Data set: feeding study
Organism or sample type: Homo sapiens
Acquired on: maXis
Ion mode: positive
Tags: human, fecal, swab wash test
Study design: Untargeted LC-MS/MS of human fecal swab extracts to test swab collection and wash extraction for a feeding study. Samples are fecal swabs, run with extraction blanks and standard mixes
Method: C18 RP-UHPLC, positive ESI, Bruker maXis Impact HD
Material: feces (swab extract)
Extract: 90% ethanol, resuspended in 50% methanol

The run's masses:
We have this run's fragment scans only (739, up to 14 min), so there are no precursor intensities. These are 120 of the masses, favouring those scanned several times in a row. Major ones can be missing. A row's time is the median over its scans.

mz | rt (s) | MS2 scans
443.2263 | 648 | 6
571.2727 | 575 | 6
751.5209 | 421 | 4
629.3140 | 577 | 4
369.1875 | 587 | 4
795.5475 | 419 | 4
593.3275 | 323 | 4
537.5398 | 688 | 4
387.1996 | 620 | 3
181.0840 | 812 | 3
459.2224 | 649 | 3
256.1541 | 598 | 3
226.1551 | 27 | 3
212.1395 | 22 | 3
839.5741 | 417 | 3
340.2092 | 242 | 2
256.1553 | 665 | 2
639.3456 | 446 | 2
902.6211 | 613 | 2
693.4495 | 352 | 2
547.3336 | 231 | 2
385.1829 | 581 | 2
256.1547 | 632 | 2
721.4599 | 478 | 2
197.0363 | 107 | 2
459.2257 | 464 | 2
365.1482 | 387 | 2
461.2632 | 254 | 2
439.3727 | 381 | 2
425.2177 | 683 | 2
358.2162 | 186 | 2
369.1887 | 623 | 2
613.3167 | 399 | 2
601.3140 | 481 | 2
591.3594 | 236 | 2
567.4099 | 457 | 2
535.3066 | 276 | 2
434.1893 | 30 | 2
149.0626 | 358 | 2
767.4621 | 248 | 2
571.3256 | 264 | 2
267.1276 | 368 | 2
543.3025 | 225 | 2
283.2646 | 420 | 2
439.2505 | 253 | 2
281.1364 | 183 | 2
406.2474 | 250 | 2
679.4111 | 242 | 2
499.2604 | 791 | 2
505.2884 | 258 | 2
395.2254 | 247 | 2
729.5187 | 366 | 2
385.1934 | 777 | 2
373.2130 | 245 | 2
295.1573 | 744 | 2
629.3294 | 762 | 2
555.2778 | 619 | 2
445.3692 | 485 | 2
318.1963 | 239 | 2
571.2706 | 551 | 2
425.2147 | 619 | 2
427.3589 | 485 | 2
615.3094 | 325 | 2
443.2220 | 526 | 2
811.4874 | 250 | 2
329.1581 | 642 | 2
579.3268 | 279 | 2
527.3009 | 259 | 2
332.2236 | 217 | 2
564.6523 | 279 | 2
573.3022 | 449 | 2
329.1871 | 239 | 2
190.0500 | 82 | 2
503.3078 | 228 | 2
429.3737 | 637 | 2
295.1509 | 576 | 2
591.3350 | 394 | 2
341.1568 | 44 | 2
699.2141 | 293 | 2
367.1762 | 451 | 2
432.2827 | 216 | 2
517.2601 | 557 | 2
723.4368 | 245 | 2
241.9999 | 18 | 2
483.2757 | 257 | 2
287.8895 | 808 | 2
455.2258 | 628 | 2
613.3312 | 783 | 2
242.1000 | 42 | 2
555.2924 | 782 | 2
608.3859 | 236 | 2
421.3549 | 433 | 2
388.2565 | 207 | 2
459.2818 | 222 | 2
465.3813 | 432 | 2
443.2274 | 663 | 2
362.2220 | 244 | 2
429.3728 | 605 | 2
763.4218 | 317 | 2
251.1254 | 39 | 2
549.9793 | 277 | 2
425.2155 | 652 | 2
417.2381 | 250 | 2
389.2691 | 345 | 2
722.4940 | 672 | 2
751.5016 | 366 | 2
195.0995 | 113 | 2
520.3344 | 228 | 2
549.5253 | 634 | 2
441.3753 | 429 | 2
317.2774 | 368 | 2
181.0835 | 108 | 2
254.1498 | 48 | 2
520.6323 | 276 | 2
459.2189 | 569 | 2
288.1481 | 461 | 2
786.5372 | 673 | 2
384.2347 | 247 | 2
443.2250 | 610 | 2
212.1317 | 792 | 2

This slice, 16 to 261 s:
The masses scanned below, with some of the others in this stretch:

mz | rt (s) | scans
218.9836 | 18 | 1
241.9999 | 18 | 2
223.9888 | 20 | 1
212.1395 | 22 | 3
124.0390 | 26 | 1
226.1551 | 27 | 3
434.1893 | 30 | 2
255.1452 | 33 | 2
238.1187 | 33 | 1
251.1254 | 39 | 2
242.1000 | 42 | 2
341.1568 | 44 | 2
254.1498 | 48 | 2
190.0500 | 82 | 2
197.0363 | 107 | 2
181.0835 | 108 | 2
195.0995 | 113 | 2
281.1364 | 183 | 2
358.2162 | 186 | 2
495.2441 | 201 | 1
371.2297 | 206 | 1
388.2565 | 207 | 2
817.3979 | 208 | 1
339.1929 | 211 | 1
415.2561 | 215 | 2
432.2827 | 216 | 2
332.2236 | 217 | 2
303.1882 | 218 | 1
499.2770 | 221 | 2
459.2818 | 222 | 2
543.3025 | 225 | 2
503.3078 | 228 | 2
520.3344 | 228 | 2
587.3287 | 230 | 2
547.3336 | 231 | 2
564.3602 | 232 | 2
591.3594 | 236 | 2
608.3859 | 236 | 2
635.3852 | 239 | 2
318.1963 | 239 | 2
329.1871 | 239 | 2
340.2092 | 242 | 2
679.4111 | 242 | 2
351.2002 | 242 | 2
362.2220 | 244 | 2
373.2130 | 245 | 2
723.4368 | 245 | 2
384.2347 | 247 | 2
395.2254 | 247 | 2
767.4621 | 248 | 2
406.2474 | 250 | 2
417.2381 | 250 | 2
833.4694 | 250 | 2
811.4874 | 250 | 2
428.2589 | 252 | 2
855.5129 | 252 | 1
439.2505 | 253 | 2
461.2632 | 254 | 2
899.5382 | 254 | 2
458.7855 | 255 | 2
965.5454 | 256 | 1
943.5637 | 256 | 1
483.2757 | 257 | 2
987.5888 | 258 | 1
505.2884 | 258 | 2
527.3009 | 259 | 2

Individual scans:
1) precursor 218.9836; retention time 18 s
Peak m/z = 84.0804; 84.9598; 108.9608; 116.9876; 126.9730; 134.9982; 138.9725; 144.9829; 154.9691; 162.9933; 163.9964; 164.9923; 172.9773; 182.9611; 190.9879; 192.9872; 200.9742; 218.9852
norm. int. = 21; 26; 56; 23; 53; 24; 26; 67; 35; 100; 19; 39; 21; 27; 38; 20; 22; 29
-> Likely inorganic or metal-containing ion. (p = 0.80)

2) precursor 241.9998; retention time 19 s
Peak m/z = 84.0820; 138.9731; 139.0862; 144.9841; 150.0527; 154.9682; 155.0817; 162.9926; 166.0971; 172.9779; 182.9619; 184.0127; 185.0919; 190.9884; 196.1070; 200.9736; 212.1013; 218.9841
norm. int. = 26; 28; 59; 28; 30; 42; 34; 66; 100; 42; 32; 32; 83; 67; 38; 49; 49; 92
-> Likely inorganic or metal-containing ion. A better scan would help confirm this. (p = 0.78)

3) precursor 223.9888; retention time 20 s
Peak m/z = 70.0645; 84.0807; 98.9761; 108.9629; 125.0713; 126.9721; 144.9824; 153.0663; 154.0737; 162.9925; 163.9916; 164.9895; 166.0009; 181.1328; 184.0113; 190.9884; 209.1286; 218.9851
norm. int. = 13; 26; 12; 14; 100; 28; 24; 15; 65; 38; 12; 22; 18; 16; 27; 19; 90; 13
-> Likely inorganic or metal-containing ion. A better scan would help confirm this. (p = 0.78)

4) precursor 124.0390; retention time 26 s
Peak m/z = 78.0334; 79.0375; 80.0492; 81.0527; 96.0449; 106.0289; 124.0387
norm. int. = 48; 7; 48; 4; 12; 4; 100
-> Likely nicotinic acid, O=C(O)c1cccnc1 (C6H5NO2, [M+H]+). (p = 0.89).
Structure candidates for C6H5NO2 [M+H]+, most likely first:
- 0.89 nicotinic acid, O=C(O)c1cccnc1
- 0.11 other
Peaks:
- m/z 78.0334 C5H4N+ (loss of CH2O2)
- m/z 80.0492 C5H6N+ (loss of CO2)
- m/z 96.0449 C5H6NO+ (loss of CO)
- m/z 106.0289 C6H4NO+ (loss of H2O)
- m/z 124.0387 precursor

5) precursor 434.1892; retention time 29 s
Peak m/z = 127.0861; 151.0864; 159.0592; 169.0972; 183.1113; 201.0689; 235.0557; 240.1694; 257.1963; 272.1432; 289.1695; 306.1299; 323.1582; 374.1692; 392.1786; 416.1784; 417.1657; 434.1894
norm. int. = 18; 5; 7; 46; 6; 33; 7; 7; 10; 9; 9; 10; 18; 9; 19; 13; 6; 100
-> Ion C17H32N5O4S2+, likely [M+H]+ of C17H31N5O4S2; structure open. (p = 0.85). Class: Carboxylic acids and derivatives.
Peaks:
- m/z 127.0861 C6H11N2O+
- m/z 151.0864 C8H11N2O+
- m/z 159.0592 C6H11N2OS+
- m/z 169.0972 C8H13N2O2+
- m/z 240.1694 C12H22N3O2+ (loss of C5H10N2O2S2)
- m/z 257.1963 C12H25N4O2+ (loss of C5H7NO2S2)
- m/z 272.1432 C12H22N3O2S+ (loss of C5H10N2O2S)
- m/z 289.1695 C12H25N4O2S+ (loss of C5H7NO2S)
- m/z 306.1299 C12H24N3O2S2+ (loss of C5H8N2O2)
- m/z 323.1582 C12H27N4O2S2+ (loss of C5H5NO2)
- m/z 374.1692 C15H28N5O2S2+ (loss of C2H4O2)
- m/z 392.1786 C15H30N5O3S2+ (loss of C2H2O)
- m/z 416.1784 C17H30N5O3S2+ (loss of H2O)
- m/z 417.1657 C17H29N4O4S2+ (loss of NH3)
- m/z 434.1894 precursor

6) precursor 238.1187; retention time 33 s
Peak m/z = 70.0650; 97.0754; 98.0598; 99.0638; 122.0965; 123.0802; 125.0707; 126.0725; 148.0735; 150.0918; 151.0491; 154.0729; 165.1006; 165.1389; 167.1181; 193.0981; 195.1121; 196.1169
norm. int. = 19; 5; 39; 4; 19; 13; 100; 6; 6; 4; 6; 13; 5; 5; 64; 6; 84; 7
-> Best ion formula, uncertain: C11H16N3O3+. (p = 0.68).
Peaks:
- m/z 70.0650 C4H8N+ (loss of C7H8N2O3)
- m/z 97.0754 C5H9N2+ (loss of C6H7NO3)
- m/z 98.0598 C5H8NO+ (loss of C6H8N2O2)
- m/z 122.0965 C8H12N+ (loss of C3H4N2O3)
- m/z 125.0707 C6H9N2O+ (loss of C5H7NO2)
- m/z 150.0918 C9H12NO+ (loss of C2H4N2O2)
- m/z 151.0491 C7H7N2O2+ (loss of C4H9NO)
- m/z 165.1006 C9H13N2O+ (loss of C2H3NO2)
- m/z 167.1181 C9H15N2O+ (loss of C2HNO2)
- m/z 193.0981 C10H13N2O2+ (loss of CH3NO)
- m/z 195.1121 C10H15N2O2+ (loss of HNCO)

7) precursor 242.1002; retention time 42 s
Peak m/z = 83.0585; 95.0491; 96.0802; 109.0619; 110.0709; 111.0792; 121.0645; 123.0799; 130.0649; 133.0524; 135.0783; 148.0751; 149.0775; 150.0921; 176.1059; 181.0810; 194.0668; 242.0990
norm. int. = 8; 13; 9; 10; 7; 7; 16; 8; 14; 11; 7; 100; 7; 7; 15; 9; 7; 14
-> [M+Na]+ of C9H17NO5; best candidate, uncertain: pantothenic acid, CC(C)(CO)C(O)C(=O)NCCC(=O)O. Another ion of the same compound would help confirm this. (p = 0.59).
Peaks:
- m/z 95.0491 C6H7O+
- m/z 96.0802 C6H10N+ (loss of C3H7NaO5)
- m/z 109.0619 C5H10NaO+ (loss of C4H7NO4)
- m/z 121.0645 C8H9O+
- m/z 130.0649 C9H8N+
- m/z 135.0783 C7H12NaO+ (loss of C2H5NO4)
- m/z 148.0751 C9H10NO+
- m/z 150.0921 C9H12NO+
- m/z 242.0990 precursor

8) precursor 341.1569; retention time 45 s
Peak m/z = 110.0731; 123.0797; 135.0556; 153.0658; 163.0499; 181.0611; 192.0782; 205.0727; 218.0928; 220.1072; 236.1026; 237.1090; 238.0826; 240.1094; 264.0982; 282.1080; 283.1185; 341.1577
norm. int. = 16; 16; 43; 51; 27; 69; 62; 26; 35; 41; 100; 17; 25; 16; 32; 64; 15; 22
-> Unassigned.

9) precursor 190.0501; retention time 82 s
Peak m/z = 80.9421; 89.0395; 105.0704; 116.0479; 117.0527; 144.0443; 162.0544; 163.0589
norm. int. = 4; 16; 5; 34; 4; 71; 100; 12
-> Likely Kynurenic acid, O=C(O)c1cc(=O)c2ccccc2[nH]1 (C10H7NO3, [M+H]+). (p = 0.78).
Structure candidates for C10H7NO3 [M+H]+, most likely first:
- 0.78 Kynurenic acid, O=C(O)c1cc(=O)c2ccccc2[nH]1
- 0.05 8-hydroxy-2-quinolinecarboxylic acid, O=C(O)c1ccc2cccc(O)c2n1
- 0.17 other
Peaks:
- m/z 89.0395 C7H5+ (loss of C3H3NO3)
- m/z 116.0479 C8H6N+ (loss of C2H2O3)
- m/z 144.0443 C9H6NO+ (loss of CH2O2)
- m/z 162.0544 C9H8NO2+ (loss of CO)

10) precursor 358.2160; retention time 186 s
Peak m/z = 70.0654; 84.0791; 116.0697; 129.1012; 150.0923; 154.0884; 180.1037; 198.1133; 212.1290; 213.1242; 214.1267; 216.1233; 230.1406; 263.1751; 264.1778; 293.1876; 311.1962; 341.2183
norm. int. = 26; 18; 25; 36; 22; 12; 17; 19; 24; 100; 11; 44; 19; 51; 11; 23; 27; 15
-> Low-mass fragments fit 116.0697 C5H10NO2+, 84.0791 C5H10N+, 70.0654 C4H8N+. Often a marker: 84.0791 (lysine or pipecolate immonium), 70.0654 (proline immonium); isomers are possible. Ranked ion formulas (unconfirmed): C17H32N3O3S+ 0.13.

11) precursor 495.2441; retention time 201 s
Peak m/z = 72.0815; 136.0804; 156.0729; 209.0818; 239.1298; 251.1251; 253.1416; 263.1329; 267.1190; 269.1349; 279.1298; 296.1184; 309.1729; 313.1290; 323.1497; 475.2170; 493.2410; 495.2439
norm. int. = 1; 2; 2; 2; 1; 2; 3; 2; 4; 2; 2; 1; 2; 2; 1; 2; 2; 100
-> Ion C23H35N4O8+, likely [M+H]+ of C23H34N4O8; structure open. A better scan would help confirm this. (p = 0.83).
Structure candidates for C23H34N4O8 [M+H]+, most likely first:
- 0.14 CC(C)C(N)C(=O)NC(C(=O)NC(CCC(=O)O)C(=O)NC(Cc1ccccc1)C(=O)O)C(C)O (in silico)
- 0.86 other
Peaks:
- m/z 72.0815 C4H10N+
- m/z 263.1329 C9H19N4O5+
- m/z 279.1298 C9H19N4O6+
- m/z 313.1290 C15H21O7+ (loss of C8H14N4O)
- m/z 323.1497 C17H23O6+ (loss of C6H12N4O2)

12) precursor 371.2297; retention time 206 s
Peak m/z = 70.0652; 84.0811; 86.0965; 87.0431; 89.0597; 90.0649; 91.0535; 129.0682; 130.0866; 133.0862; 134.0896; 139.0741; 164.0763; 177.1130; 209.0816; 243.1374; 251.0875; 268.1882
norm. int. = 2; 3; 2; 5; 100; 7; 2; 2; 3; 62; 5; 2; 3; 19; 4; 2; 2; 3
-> Likely Octaethylene glycol, OCCOCCOCCOCCOCCOCCOCCOCCO (C16H34O9, [M+H]+). (p = 0.89).
Structure candidates for C16H34O9 [M+H]+, most likely first:
- 0.89 Octaethylene glycol, OCCOCCOCCOCCOCCOCCOCCOCCO
- 0.11 other
Peaks:
- m/z 87.0431 C4H7O2+
- m/z 89.0597 C4H9O2+
- m/z 133.0862 C6H13O3+
- m/z 177.1130 C8H17O4+ (loss of C8H18O5)

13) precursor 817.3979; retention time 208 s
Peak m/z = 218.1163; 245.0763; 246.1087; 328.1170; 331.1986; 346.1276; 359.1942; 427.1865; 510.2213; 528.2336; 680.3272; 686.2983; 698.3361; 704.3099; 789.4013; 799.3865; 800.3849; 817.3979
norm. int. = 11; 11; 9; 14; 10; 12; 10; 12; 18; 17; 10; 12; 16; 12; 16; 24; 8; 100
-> Precursor loses H2O to 799.3865, CO to 789.4013.

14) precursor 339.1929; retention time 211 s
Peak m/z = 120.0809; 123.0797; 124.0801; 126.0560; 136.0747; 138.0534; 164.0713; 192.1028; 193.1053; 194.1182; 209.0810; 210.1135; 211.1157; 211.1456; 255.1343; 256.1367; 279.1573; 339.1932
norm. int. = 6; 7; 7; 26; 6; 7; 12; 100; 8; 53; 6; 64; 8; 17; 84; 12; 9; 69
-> Low-mass fragments fit 126.0560 C6H8NO2+, 120.0809 C8H10N+. Ranked ion formulas (unconfirmed): C17H27N2O5+ 0.15.

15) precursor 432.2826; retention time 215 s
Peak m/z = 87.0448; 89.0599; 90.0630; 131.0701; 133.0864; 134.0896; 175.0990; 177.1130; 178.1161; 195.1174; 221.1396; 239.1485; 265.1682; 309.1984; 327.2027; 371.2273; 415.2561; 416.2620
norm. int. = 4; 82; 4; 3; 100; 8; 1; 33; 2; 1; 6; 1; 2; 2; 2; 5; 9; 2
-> Likely Nonaethylene glycol, OCCOCCOCCOCCOCCOCCOCCOCCOCCO (C18H38O10, [M+NH4]+). (p = 0.88).
Structure candidates for C18H38O10 [M+NH4]+, most likely first:
- 0.88 Nonaethylene glycol, OCCOCCOCCOCCOCCOCCOCCOCCOCCO
- 0.12 other
Peaks:
- m/z 87.0448 C4H7O2+
- m/z 89.0599 C4H9O2+
- m/z 133.0864 C6H13O3+
- m/z 177.1130 C8H17O4+
- m/z 221.1396 C10H21O5+
- m/z 371.2273 C16H35O9+ (loss of C2H7NO)
- m/z 415.2561 C18H39O10+ (loss of NH3)

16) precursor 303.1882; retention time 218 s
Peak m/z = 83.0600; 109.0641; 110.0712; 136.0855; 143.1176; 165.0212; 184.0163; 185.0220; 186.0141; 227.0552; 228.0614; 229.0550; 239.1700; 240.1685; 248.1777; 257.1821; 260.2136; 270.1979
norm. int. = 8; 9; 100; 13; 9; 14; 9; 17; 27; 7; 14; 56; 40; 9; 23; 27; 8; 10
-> Precursor loses CH2O2 to 257.1821, CH2O2 + H2O to 239.1700.

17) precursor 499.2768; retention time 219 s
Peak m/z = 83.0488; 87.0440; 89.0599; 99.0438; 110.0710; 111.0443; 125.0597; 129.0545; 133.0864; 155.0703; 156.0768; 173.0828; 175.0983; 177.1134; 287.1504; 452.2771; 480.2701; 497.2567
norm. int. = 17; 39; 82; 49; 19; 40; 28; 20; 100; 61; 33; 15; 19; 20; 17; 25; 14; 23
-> Ion C22H43O12+, likely [M+H]+ of C22H42O12; structure open. (p = 0.87).
Structure candidates for C22H42O12 [M+H]+, most likely first:
- 0.23 OCCOCCOCCOCCOC1COC2C(OCCOCCOCCOCCO)COC12
- 0.22 O=C(CCCCC(=O)OCCOCCOCCOCCO)OCCOCCOCCOCCO
- 0.55 other
Peaks:
- m/z 83.0488 C5H7O+
- m/z 87.0440 C4H7O2+
- m/z 89.0599 C4H9O2+
- m/z 99.0438 C5H7O2+
- m/z 111.0443 C6H7O2+
- m/z 125.0597 C7H9O2+
- m/z 129.0545 C6H9O3+
- m/z 133.0864 C6H13O3+
- m/z 155.0703 C8H11O3+
- m/z 177.1134 C8H17O4+

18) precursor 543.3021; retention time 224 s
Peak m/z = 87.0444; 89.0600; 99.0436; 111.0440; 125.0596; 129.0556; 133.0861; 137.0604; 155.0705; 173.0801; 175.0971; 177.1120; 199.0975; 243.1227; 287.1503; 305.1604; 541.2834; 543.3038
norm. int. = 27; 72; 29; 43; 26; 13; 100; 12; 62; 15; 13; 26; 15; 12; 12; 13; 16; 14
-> Ion C24H47O13+, likely [M+H]+ of C24H46O13; structure open. (p = 0.87).
Structure candidates for C24H46O13 [M+H]+, most likely first:
- 0.09 OCCOCCOCCOCCOCCOC1COC2C(OCCOCCOCCOCCO)COC12 (in silico)
- 0.04 O=C(O)CCCCC(=O)OCCOCCOCCOCCOCCOCCOCCOCCOCCO
- 0.87 other
Peaks:
- m/z 87.0444 C4H7O2+
- m/z 89.0600 C4H9O2+
- m/z 99.0436 C5H7O2+
- m/z 111.0440 C6H7O2+
- m/z 125.0596 C7H9O2+
- m/z 129.0556 C6H9O3+
- m/z 133.0861 C6H13O3+
- m/z 137.0604 C8H9O2+
- m/z 155.0705 C8H11O3+
- m/z 173.0801 C8H13O4+
- m/z 175.0971 C8H15O4+
- m/z 177.1120 C8H17O4+
- m/z 199.0975 C10H15O4+
- m/z 243.1227 C12H19O5+
- m/z 287.1503 C14H23O6+
- m/z 305.1604 C14H25O7+
- m/z 543.3038 precursor

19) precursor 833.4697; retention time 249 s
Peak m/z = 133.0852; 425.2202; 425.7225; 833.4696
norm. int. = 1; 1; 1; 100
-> [M+Na]+ of C36H74O19; best candidate, uncertain: OCCOCCOCCOCCOCCOCCOCCOCCOCCOCCOCCOCCOCCOCCOCCOCCOCCOCCO. Another ion of the same compound would help confirm this. (p = 0.52).
Peaks:
- m/z 133.0852 C6H13O3+
- m/z 833.4696 precursor

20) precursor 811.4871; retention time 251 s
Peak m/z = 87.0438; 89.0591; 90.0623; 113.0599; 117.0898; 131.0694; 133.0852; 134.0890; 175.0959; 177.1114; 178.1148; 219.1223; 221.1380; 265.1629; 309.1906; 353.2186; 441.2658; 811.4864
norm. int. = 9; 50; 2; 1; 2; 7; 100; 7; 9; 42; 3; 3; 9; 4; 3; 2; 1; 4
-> Elutes with scan 19, and together they fit one molecule, C36H74O19, as [M+Na]+ there and [M+H]+ here. From this scan alone: Low-mass fragments fit 89.0591 C4H9O2+, 87.0438 C4H7O2+. Often a marker: 89.0591 (polyethylene glycol unit); isomers are possible.

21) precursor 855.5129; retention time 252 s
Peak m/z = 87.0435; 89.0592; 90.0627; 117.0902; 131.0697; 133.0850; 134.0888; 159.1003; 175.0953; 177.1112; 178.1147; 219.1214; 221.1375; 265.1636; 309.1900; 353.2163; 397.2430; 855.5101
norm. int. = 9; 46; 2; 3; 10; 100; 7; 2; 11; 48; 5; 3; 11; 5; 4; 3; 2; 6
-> Low-mass fragments fit 89.0592 C4H9O2+, 87.0435 C4H7O2+. Often a marker: 89.0592 (polyethylene glycol unit); isomers are possible.

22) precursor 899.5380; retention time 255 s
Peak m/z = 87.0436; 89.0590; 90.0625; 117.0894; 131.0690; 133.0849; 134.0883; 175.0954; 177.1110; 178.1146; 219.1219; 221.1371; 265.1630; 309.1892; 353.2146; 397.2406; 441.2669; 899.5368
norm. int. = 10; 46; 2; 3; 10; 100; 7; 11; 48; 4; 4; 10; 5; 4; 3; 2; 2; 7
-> Low-mass fragments fit 89.0590 C4H9O2+, 87.0436 C4H7O2+. Often a marker: 89.0590 (polyethylene glycol unit); isomers are possible.

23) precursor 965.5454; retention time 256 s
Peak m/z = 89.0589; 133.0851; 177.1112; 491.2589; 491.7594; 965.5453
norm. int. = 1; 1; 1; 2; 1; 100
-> Ion C42H86NaO22+, likely [M+Na]+ of C42H86O22; structure open. Another ion of the same compound would help confirm this. (p = 0.71).
Peaks:
- m/z 89.0589 C4H9O2+
- m/z 133.0851 C6H13O3+
- m/z 177.1112 C8H17O4+
- m/z 965.5453 precursor

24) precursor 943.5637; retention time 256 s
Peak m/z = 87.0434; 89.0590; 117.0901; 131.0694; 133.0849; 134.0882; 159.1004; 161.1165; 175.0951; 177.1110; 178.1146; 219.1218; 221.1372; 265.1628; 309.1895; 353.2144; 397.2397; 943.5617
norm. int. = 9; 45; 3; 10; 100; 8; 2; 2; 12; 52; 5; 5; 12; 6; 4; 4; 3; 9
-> Elutes with scan 23, and together they fit one molecule, C42H86O22, as [M+Na]+ there and [M+H]+ here. That would make the ion C42H87O22+.
Peaks:
- m/z 87.0434 C4H7O2+
- m/z 89.0590 C4H9O2+
- m/z 131.0694 C6H11O3+
- m/z 133.0849 C6H13O3+
- m/z 175.0951 C8H15O4+
- m/z 177.1110 C8H17O4+
- m/z 219.1218 C10H19O5+
- m/z 221.1372 C10H21O5+
- m/z 265.1628 C12H25O6+
- m/z 309.1895 C14H29O7+
- m/z 943.5617 precursor

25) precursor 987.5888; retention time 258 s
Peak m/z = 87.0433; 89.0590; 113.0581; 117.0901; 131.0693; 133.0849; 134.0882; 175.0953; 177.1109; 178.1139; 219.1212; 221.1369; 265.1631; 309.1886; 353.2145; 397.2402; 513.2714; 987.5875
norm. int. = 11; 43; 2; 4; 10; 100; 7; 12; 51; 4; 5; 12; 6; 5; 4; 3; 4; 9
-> Low-mass fragments fit 89.0590 C4H9O2+, 87.0433 C4H7O2+. Often a marker: 89.0590 (polyethylene glycol unit); isomers are possible.

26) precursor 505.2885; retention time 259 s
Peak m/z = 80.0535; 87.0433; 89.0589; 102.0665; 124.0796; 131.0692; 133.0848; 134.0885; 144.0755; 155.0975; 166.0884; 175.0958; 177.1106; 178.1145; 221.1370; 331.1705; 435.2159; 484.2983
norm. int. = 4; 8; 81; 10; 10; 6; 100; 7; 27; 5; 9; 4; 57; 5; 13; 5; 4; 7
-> Best ion formula, uncertain: C21H45O13+. (p = 0.56).
Peaks:
- m/z 87.0433 C4H7O2+
- m/z 89.0589 C4H9O2+
- m/z 131.0692 C6H11O3+
- m/z 133.0848 C6H13O3+
- m/z 175.0958 C8H15O4+
- m/z 177.1106 C8H17O4+
- m/z 221.1370 C10H21O5+

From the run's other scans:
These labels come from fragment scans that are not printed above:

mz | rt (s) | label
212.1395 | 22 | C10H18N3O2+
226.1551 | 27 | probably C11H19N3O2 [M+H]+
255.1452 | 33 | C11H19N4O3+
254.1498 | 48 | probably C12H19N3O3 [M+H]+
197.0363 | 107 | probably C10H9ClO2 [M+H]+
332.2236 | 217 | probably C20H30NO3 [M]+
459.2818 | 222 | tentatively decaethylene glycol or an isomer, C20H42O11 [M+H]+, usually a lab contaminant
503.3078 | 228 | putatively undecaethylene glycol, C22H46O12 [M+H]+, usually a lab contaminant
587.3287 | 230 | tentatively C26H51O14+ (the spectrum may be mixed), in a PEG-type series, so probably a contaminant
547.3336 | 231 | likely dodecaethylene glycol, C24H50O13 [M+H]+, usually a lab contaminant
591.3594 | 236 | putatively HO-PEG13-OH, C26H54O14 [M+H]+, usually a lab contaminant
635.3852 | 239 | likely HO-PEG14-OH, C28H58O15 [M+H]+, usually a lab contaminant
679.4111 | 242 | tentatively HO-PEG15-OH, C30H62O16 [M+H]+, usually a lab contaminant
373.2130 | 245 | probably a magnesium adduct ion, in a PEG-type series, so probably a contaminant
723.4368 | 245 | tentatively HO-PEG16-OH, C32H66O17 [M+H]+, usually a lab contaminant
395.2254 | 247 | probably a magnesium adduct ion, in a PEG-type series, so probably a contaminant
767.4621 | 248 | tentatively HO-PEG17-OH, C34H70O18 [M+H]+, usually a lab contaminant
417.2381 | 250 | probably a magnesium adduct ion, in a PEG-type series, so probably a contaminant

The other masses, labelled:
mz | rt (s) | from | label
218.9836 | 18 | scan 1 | probably an inorganic or metal-containing ion
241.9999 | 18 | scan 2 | probably an inorganic or metal-containing ion
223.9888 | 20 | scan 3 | probably an inorganic or metal-containing ion
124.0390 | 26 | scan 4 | likely nicotinic acid, C6H5NO2 [M+H]+
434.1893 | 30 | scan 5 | probably C17H31N5O4S2 [M+H]+
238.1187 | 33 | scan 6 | tentatively C11H16N3O3+
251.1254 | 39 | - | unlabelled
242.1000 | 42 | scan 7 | tentatively pantothenic acid, C9H17NO5 [M+Na]+
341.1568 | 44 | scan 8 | unlabelled
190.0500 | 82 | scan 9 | likely Kynurenic acid, C10H7NO3 [M+H]+
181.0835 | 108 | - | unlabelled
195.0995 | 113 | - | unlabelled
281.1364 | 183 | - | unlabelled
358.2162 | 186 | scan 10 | unlabelled
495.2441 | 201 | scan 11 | probably C23H34N4O8 [M+H]+
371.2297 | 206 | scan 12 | likely Octaethylene glycol, C16H34O9 [M+H]+, usually a lab contaminant
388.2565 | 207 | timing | probably [M+NH4]+ of the molecule that gives 371.2297 (likely Octaethylene glycol), usually a lab contaminant
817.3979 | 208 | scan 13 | unlabelled
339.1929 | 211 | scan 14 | unlabelled
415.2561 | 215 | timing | probably [M+H]+ of the molecule that gives 432.2827 (likely Nonaethylene glycol), usually a lab contaminant
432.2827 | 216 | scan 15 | likely Nonaethylene glycol, C18H38O10 [M+NH4]+, usually a lab contaminant
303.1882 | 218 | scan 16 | unlabelled
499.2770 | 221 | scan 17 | probably C22H42O12 [M+H]+, in a PEG-type series, so probably a contaminant
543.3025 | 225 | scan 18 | probably C24H46O13 [M+H]+, in a PEG-type series, so probably a contaminant
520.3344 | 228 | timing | probably [M+NH4]+ of the molecule that gives 503.3078 (putatively undecaethylene glycol), usually a lab contaminant
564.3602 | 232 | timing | probably [M+NH4]+ of the molecule that gives 547.3336 (likely dodecaethylene glycol), usually a lab contaminant
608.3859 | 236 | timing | probably [M+NH4]+ of the molecule that gives 591.3594 (putatively HO-PEG13-OH), usually a lab contaminant
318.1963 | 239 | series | probably an ethoxylated polymer, one of a series 44.026 Da apart in neutral mass
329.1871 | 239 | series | probably an ethoxylated polymer, one of a series 44.026 Da apart in neutral mass
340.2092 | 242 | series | probably an ethoxylated polymer, one of a series 44.026 Da apart in neutral mass
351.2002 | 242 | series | probably an ethoxylated polymer, one of a series 44.026 Da apart in neutral mass
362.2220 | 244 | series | probably an ethoxylated polymer, one of a series 44.026 Da apart in neutral mass
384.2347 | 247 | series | probably an ethoxylated polymer, one of a series 44.026 Da apart in neutral mass
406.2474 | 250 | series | probably an ethoxylated polymer, one of a series 44.026 Da apart in neutral mass
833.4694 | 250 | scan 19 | tentatively OCCOCCOCCOCCOCCOCCOCCOCCOCCOCCOCCOCCOCCOCCOCCOCCOCCOCCO, C36H74O19 [M+Na]+, usually a lab contaminant
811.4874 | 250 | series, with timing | probably [M+H]+ of the molecule that gives 833.4694 (C36H74O19), usually a lab contaminant
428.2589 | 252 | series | probably an ethoxylated polymer, one of a series 44.026 Da apart in neutral mass
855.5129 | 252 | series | probably an ethoxylated polymer, one of a series 44.026 Da apart in neutral mass
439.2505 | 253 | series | probably an ethoxylated polymer, one of a series 44.026 Da apart in neutral mass
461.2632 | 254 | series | probably an ethoxylated polymer, one of a series 44.026 Da apart in neutral mass
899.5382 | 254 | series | probably an ethoxylated polymer, one of a series 44.026 Da apart in neutral mass
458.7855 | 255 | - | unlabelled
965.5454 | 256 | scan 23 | probably C42H86O22 [M+Na]+, in a PEG-type series, so probably a contaminant
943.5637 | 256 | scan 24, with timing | probably [M+H]+ of the molecule that gives 965.5454 (C42H86O22), in a PEG-type series, so probably a contaminant
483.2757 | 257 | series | probably an ethoxylated polymer, one of a series 44.026 Da apart in neutral mass
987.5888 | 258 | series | probably an ethoxylated polymer, one of a series 44.026 Da apart in neutral mass
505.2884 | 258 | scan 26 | tentatively C21H45O13+, in a PEG-type series, so probably a contaminant
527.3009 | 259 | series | probably an ethoxylated polymer, one of a series 44.026 Da apart in neutral mass

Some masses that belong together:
- At 206 s, 2 masses probably come from one molecule, likely Octaethylene glycol (C16H34O9), usually a lab contaminant: 371.2297 [M+H]+ and 388.2565 [M+NH4]+.
- At 216 s, 2 masses probably come from one molecule, likely Nonaethylene glycol (C18H38O10), usually a lab contaminant: 432.2827 [M+NH4]+ and 415.2561 [M+H]+.
- At 228 s, 2 masses probably come from one molecule, putatively undecaethylene glycol (C22H46O12), usually a lab contaminant: 503.3078 [M+H]+ and 520.3344 [M+NH4]+.
- At 231 s, 2 masses probably come from one molecule, likely dodecaethylene glycol (C24H50O13), usually a lab contaminant: 547.3336 [M+H]+ and 564.3602 [M+NH4]+.
- At 236 s, 2 masses probably come from one molecule, putatively HO-PEG13-OH (C26H54O14), usually a lab contaminant: 591.3594 [M+H]+ and 608.3859 [M+NH4]+.
- At 250 s, 2 masses probably come from one molecule, tentatively OCCOCCOCCOCCOCCOCCOCCOCCOCCOCCOCCOCCOCCOCCOCCOCCOCCOCCO (C36H74O19), usually a lab contaminant: 833.4694 [M+Na]+ and 811.4874 [M+H]+.
- At 256 s, 2 masses probably come from one molecule, C42H86O22, in a PEG-type series, so probably a contaminant: 965.5454 [M+Na]+ and 943.5637 [M+H]+.